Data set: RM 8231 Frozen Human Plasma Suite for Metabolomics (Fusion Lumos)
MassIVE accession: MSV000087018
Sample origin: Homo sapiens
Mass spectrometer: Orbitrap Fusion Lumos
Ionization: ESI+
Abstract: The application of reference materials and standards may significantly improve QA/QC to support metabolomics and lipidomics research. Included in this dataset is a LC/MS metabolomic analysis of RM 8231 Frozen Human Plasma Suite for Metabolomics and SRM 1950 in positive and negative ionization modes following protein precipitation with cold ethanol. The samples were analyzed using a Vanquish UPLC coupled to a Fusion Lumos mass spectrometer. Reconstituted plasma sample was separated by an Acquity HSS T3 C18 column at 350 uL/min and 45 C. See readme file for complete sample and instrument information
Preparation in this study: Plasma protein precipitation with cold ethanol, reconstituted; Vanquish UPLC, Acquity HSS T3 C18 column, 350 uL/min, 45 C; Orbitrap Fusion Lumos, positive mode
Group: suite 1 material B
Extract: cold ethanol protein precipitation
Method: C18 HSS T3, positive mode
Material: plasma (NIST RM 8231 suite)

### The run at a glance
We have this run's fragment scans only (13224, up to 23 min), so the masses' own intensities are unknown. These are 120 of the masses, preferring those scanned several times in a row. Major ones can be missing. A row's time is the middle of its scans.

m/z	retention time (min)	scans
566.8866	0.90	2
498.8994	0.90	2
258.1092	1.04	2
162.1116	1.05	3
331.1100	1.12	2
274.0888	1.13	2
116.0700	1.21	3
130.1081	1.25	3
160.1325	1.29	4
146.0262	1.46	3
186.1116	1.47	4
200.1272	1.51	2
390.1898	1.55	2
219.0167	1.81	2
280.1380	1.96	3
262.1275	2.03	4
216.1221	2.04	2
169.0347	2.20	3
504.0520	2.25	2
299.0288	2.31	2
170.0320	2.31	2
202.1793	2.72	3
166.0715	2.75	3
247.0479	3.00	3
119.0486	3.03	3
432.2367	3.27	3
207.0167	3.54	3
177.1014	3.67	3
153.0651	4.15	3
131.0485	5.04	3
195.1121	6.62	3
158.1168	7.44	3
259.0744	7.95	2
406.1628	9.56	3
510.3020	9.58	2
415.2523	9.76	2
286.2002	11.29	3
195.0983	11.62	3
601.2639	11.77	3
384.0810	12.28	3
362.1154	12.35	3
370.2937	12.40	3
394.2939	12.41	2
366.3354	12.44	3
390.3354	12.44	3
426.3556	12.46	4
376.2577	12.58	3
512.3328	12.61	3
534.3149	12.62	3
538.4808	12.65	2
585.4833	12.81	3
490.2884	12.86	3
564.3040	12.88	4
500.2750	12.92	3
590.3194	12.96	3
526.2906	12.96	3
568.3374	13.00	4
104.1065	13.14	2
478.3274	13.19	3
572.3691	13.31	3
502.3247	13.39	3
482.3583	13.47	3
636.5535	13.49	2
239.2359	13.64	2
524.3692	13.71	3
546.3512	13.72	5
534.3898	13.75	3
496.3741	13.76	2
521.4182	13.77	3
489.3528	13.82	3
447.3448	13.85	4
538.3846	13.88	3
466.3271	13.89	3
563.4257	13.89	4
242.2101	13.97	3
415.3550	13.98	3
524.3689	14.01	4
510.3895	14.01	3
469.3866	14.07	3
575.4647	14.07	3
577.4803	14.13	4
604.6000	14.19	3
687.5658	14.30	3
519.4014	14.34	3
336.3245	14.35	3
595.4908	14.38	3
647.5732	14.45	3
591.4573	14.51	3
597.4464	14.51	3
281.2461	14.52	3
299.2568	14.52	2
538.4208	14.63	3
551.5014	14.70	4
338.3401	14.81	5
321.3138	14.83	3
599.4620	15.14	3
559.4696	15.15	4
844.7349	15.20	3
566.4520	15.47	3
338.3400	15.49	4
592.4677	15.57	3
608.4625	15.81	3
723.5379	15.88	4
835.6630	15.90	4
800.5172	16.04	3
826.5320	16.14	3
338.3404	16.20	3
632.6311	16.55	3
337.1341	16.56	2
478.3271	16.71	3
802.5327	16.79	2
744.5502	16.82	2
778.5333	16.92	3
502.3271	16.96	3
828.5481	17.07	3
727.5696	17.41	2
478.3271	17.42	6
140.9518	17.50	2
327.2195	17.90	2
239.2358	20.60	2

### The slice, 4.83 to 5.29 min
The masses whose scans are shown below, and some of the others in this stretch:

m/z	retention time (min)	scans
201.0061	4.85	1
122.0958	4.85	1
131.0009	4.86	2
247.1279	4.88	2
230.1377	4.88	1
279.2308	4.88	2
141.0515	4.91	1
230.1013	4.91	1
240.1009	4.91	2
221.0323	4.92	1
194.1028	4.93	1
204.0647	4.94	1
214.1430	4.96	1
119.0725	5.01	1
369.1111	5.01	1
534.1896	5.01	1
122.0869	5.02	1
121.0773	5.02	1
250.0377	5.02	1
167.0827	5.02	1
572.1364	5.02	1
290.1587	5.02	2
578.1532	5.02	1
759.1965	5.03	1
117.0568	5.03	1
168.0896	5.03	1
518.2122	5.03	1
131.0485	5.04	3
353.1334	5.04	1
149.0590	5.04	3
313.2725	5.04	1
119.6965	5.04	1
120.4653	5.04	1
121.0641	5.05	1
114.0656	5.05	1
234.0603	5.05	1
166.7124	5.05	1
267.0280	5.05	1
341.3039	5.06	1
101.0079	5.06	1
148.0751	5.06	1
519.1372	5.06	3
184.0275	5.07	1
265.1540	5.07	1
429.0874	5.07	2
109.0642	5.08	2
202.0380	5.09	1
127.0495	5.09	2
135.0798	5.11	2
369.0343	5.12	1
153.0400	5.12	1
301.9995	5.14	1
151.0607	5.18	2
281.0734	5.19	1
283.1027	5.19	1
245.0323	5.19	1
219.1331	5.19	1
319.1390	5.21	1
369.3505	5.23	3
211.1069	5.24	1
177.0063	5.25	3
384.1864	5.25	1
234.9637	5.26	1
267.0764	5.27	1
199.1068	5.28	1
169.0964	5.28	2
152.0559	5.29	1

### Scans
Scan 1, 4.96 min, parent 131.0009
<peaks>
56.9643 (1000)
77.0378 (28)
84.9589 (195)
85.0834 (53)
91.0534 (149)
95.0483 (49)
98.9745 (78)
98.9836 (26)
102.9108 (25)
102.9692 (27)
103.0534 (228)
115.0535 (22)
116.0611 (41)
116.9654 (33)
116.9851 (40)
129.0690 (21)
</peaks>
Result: Probably not a sample metabolite as such: calcium adduct ion, CaC3H7O3+.

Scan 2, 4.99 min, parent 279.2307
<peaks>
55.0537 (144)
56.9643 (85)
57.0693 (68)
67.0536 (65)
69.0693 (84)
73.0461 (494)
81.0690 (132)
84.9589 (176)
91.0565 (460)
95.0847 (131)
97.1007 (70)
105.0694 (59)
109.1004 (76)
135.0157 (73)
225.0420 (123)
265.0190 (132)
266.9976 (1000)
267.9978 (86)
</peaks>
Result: Composition C18H31O2+; not identified further. Some main peaks are unassigned, so the spectrum may be mixed.

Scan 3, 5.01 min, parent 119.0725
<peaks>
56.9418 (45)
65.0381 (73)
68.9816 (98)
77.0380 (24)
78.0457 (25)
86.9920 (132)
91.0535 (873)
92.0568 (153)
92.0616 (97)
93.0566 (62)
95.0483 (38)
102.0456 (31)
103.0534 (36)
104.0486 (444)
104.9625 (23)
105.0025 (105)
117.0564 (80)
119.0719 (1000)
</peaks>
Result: Mass differences fit HCN to 92.0616. Low-mass fragments fit 104.0486 C7H6N+, 91.0535 C7H7+, 65.0381 C5H5+. Commonly read as 91.0535 (benzyl or tropylium), though other structures fit.

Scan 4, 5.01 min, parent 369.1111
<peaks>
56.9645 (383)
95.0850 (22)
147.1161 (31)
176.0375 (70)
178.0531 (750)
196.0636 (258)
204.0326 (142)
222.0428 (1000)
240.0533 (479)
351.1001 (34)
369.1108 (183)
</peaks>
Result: Formula candidates: C18H23Cl2N2O2+, score 0.65. The first would be C18H22Cl2N2O2 as [M+H]+. Assuming C18H23Cl2N2O2+: fragment formulas: 240.0533 C9H16Cl2NO2+, 222.0428 C9H14Cl2NO+, 204.0326 C9H12Cl2N+, 196.0636 C8H16Cl2N+.

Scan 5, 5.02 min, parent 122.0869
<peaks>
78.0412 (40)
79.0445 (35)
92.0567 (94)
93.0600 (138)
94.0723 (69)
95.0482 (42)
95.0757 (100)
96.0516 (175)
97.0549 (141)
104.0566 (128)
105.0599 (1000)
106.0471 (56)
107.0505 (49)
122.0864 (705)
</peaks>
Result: Tentative composition C8H10N+. What was isolated is the M+2 isotope of that ion.

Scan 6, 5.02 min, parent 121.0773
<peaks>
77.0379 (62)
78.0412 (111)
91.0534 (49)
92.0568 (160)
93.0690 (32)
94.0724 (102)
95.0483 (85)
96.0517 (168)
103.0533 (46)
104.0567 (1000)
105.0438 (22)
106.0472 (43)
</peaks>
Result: Low-mass fragments fit 77.0379 C6H5+.

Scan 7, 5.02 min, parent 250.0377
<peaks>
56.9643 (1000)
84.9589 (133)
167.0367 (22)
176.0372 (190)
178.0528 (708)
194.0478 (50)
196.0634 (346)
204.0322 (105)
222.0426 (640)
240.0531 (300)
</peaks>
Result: Probably not a sample metabolite as such: calcium adduct ion, CaC10H12NO4+.

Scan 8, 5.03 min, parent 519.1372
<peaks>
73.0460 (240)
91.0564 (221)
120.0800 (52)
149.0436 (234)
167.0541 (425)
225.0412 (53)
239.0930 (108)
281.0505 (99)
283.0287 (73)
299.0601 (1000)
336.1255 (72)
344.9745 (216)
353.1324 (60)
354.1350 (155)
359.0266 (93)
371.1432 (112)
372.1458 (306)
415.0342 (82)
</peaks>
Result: Likely siloxane background ion.

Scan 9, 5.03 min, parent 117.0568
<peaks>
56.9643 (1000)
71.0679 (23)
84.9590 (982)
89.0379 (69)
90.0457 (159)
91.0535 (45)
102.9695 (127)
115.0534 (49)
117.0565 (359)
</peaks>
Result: Mass differences fit HCN to 90.0457. Low-mass fragments fit 89.0379 C7H5+.

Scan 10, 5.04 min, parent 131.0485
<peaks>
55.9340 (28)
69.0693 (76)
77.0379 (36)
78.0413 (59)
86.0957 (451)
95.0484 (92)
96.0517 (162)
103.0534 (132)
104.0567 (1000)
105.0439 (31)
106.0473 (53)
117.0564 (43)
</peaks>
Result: Mass differences fit CO to 103.0534. Low-mass fragments fit 103.0534 C8H7+, 69.0693 C5H9+.

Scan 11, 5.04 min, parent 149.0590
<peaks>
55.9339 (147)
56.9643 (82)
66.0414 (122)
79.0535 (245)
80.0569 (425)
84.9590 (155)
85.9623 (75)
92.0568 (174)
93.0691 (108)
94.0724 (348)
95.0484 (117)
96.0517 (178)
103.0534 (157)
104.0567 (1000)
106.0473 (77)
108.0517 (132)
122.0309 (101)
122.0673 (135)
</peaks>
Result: Likely formula C9H8O2 ([M+H]+, ion C9H9O2+). Some main peaks are unassigned, so the spectrum may be mixed.

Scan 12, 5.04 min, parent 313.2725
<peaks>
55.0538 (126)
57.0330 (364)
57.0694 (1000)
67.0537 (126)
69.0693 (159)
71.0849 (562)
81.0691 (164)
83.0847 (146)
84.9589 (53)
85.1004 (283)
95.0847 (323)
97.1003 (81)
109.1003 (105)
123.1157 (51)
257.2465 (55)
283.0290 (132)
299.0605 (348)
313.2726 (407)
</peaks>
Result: Tentatively the lipid MG 16:0 (C19H38O4, [M+H-H2O]+).
Peaks:
313.2726 = C19H37O3+ precursor
257.2465 = C16H33O2+ (C3H4O lost)
123.1157 = C9H15+ (C10H22O3 lost)
109.1003 = C8H13+
97.1003 = C7H13+
95.0847 = C7H11+
85.1004 = C6H13+
83.0847 = C6H11+
81.0691 = C6H9+
71.0849 = C5H11+
69.0693 = C5H9+
67.0537 = C5H7+
57.0694 = C4H9+
57.0330 = C3H5O+
55.0538 = C4H7+

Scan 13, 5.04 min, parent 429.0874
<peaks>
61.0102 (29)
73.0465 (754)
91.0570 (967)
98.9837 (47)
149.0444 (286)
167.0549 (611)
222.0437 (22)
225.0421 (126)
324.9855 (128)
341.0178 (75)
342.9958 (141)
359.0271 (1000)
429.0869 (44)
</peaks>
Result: Likely siloxane background ion.

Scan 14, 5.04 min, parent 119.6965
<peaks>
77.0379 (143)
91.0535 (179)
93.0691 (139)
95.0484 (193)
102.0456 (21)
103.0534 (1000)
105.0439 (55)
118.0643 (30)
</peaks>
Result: Not annotated.

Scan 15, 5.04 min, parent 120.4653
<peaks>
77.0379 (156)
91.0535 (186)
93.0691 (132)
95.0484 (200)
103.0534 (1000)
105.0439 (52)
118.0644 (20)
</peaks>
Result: No annotation.

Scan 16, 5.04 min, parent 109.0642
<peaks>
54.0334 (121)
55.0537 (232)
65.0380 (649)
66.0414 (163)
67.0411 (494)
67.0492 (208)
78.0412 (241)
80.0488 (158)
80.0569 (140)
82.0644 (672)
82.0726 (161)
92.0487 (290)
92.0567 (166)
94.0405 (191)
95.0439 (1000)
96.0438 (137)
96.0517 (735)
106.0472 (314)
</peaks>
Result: Likely formula C7H8O ([M+H]+, ion C7H9O+). Some main peaks are unassigned, so the spectrum may be mixed.

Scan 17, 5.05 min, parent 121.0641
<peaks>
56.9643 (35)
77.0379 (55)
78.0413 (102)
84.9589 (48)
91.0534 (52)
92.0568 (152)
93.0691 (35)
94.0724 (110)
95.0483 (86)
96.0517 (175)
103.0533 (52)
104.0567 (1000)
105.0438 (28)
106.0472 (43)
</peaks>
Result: Composition C8H9O+; not identified further. Some main peaks are unassigned, so the spectrum may be mixed.

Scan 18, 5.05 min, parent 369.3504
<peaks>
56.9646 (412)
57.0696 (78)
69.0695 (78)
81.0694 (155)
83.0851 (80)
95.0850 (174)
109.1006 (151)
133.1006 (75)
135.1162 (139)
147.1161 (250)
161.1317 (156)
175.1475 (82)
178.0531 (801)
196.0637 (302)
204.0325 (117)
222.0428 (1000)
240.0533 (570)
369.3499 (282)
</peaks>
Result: Composition C27H45+; not identified further. A better scan would help confirm this. Some main peaks are unassigned, so the spectrum may be mixed.

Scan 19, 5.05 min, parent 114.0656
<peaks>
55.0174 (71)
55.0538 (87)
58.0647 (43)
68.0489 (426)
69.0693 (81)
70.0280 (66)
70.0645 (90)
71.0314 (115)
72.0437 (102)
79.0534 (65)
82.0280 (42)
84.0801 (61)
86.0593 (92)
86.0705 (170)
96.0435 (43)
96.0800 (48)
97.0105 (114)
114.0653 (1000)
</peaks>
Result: Likely formula C4H7N3O ([M+H]+, ion C4H8N3O+).

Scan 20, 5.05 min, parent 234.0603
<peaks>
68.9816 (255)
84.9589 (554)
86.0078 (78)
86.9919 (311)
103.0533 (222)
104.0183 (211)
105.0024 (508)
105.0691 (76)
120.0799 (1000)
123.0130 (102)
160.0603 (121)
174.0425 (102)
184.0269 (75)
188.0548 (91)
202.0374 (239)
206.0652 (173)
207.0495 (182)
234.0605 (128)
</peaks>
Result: Mass differences fit HCN to 207.0495, CO to 206.0652, C2H2O3 to 160.0603. Low-mass fragments fit 160.0603 C7H6N5+.

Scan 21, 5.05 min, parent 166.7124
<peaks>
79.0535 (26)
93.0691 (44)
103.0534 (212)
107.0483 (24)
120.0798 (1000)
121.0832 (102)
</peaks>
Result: Unassigned.

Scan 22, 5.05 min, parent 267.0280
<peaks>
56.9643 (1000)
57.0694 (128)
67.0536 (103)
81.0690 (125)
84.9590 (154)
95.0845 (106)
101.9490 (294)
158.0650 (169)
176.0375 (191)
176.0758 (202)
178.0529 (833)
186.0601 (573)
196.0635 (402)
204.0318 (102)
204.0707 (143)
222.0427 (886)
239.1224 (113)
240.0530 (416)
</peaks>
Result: Probably not a sample metabolite as such: calcium adduct ion, CaC9H11N2O5+.

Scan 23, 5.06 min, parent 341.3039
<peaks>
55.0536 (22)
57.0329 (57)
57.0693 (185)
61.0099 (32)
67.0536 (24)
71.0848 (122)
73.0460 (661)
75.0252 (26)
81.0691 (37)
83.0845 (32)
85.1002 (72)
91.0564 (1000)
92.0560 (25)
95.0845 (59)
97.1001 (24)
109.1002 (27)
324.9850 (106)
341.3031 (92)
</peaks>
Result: Composition C21H41O3+; not identified further. A better scan would help confirm this. Some main peaks are unassigned, so the spectrum may be mixed.

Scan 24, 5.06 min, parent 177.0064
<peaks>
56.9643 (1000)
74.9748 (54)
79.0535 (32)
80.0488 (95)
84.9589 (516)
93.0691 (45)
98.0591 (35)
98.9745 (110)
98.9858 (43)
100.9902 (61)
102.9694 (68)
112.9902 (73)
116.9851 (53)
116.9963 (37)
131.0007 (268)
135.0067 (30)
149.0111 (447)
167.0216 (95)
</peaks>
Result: Probably not a sample metabolite as such: calcium adduct ion, CaC4H9O5+.

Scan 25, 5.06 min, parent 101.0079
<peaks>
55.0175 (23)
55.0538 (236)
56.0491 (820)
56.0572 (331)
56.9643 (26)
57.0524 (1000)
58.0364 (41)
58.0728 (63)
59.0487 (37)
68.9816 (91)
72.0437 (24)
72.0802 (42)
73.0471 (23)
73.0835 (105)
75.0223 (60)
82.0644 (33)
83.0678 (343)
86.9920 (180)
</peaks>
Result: Probably not a sample metabolite as such: magnesium adduct ion, MgC2H5O3+. A better scan would help confirm this.

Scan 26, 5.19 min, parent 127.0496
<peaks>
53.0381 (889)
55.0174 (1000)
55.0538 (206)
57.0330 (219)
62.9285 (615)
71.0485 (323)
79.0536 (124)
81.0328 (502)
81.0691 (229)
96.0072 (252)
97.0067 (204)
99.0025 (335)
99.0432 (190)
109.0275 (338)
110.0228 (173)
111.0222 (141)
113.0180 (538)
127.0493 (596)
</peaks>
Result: Composition C5H7N2O2+; not identified further.

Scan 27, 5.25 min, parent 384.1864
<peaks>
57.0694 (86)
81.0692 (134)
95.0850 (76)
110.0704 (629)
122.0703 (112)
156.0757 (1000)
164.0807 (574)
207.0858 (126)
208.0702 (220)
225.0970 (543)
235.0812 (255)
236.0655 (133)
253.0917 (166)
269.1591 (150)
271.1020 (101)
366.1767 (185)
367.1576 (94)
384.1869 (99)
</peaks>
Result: [M+H]+ of C16H25N5O6; a weak lead is CC(C)CC(NC(=O)C(Cc1cnc[nH]1)NC(=O)C(N)CC(=O)O)C(=O)O or something close to it.
Peaks:
384.1869 = C16H26N5O6+ precursor
367.1576 = C16H23N4O6+ (NH3 lost)
271.1020 = C10H15N4O5+ (C6H11NO lost)
269.1591 = C12H21N4O3+ (C4H5NO3 lost)
253.0917 = C10H13N4O4+ (C6H13NO2 lost)
236.0655 = C10H10N3O4+ (C6H16N2O2 lost)
235.0812 = C10H11N4O3+ (C6H15NO3 lost)
225.0970 = C9H13N4O3+ (C7H13NO3 lost)
208.0702 = C9H10N3O3+ (C7H16N2O3 lost)
207.0858 = C9H11N4O2+ (C7H15NO4 lost)
164.0807 = C8H10N3O+
156.0757 = C6H10N3O2+
122.0703 = C6H8N3+
110.0704 = C5H8N3+
95.0850 = C7H11+
81.0692 = C6H9+
57.0694 = C4H9+

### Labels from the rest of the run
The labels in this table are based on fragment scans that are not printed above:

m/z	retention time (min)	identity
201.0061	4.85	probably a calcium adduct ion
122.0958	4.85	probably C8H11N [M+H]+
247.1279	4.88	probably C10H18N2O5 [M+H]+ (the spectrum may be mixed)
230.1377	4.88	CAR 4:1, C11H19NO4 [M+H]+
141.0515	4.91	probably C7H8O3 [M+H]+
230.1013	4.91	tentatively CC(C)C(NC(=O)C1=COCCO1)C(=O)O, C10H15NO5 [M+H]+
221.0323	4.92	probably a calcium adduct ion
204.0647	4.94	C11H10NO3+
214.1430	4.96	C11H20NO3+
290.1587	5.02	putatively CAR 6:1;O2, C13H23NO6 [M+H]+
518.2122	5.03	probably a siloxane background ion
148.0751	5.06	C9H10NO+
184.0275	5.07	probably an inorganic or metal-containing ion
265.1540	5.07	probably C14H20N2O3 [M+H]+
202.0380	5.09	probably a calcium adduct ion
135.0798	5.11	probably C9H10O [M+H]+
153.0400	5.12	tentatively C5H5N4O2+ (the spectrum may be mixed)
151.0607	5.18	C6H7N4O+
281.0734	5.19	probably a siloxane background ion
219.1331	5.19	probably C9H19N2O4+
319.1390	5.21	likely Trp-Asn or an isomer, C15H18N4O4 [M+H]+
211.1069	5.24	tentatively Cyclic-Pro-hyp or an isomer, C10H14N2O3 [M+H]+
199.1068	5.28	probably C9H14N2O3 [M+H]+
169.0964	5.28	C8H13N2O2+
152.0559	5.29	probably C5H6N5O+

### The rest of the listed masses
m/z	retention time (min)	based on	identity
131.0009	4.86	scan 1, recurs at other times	probably a calcium adduct ion (perhaps background, or a peak's tail)
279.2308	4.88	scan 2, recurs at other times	probably C18H31O2+ (the spectrum may be mixed) (perhaps background, or a peak's tail)
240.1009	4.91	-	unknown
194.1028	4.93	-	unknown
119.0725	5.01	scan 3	unknown
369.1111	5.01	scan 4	unknown
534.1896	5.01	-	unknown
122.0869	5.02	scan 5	perhaps an isotope peak of C8H10N+
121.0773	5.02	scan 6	unknown
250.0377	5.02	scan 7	probably a calcium adduct ion
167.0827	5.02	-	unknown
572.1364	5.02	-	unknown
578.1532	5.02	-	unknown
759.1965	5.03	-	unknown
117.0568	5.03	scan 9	unknown
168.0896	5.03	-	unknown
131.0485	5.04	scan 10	unknown
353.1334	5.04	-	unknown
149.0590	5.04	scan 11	probably C9H8O2 [M+H]+ (the spectrum may be mixed)
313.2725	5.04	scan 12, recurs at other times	tentatively MG 16:0, C19H38O4 [M+H-H2O]+ (perhaps background, or a peak's tail)
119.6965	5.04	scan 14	unknown
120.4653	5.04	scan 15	unknown
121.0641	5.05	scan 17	probably C8H9O+ (the spectrum may be mixed)
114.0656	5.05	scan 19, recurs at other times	probably C4H7N3O [M+H]+ (perhaps background, or a peak's tail)
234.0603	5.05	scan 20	unknown
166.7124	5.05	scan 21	unknown
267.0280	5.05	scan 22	probably a calcium adduct ion
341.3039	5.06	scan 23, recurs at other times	probably C21H41O3+ (the spectrum may be mixed) (perhaps background, or a peak's tail)
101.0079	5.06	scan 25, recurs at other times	probably a magnesium adduct ion (perhaps background, or a peak's tail)
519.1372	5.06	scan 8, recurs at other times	probably a siloxane background ion (perhaps background, or a peak's tail)
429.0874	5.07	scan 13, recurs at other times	probably a siloxane background ion (perhaps background, or a peak's tail)
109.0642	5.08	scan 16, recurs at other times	probably C7H8O [M+H]+ (the spectrum may be mixed) (perhaps background, or a peak's tail)
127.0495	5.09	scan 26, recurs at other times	probably C5H7N2O2+ (perhaps background, or a peak's tail)
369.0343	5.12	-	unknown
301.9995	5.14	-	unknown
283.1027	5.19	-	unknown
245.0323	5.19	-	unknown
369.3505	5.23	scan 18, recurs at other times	probably C27H45+ (the spectrum may be mixed) (perhaps background, or a peak's tail)
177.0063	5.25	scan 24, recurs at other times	probably a calcium adduct ion (perhaps background, or a peak's tail)
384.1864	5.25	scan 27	tentatively CC(C)CC(NC(=O)C(Cc1cnc[nH]1)NC(=O)C(N)CC(=O)O)C(=O)O or an isomer, C16H25N5O6 [M+H]+
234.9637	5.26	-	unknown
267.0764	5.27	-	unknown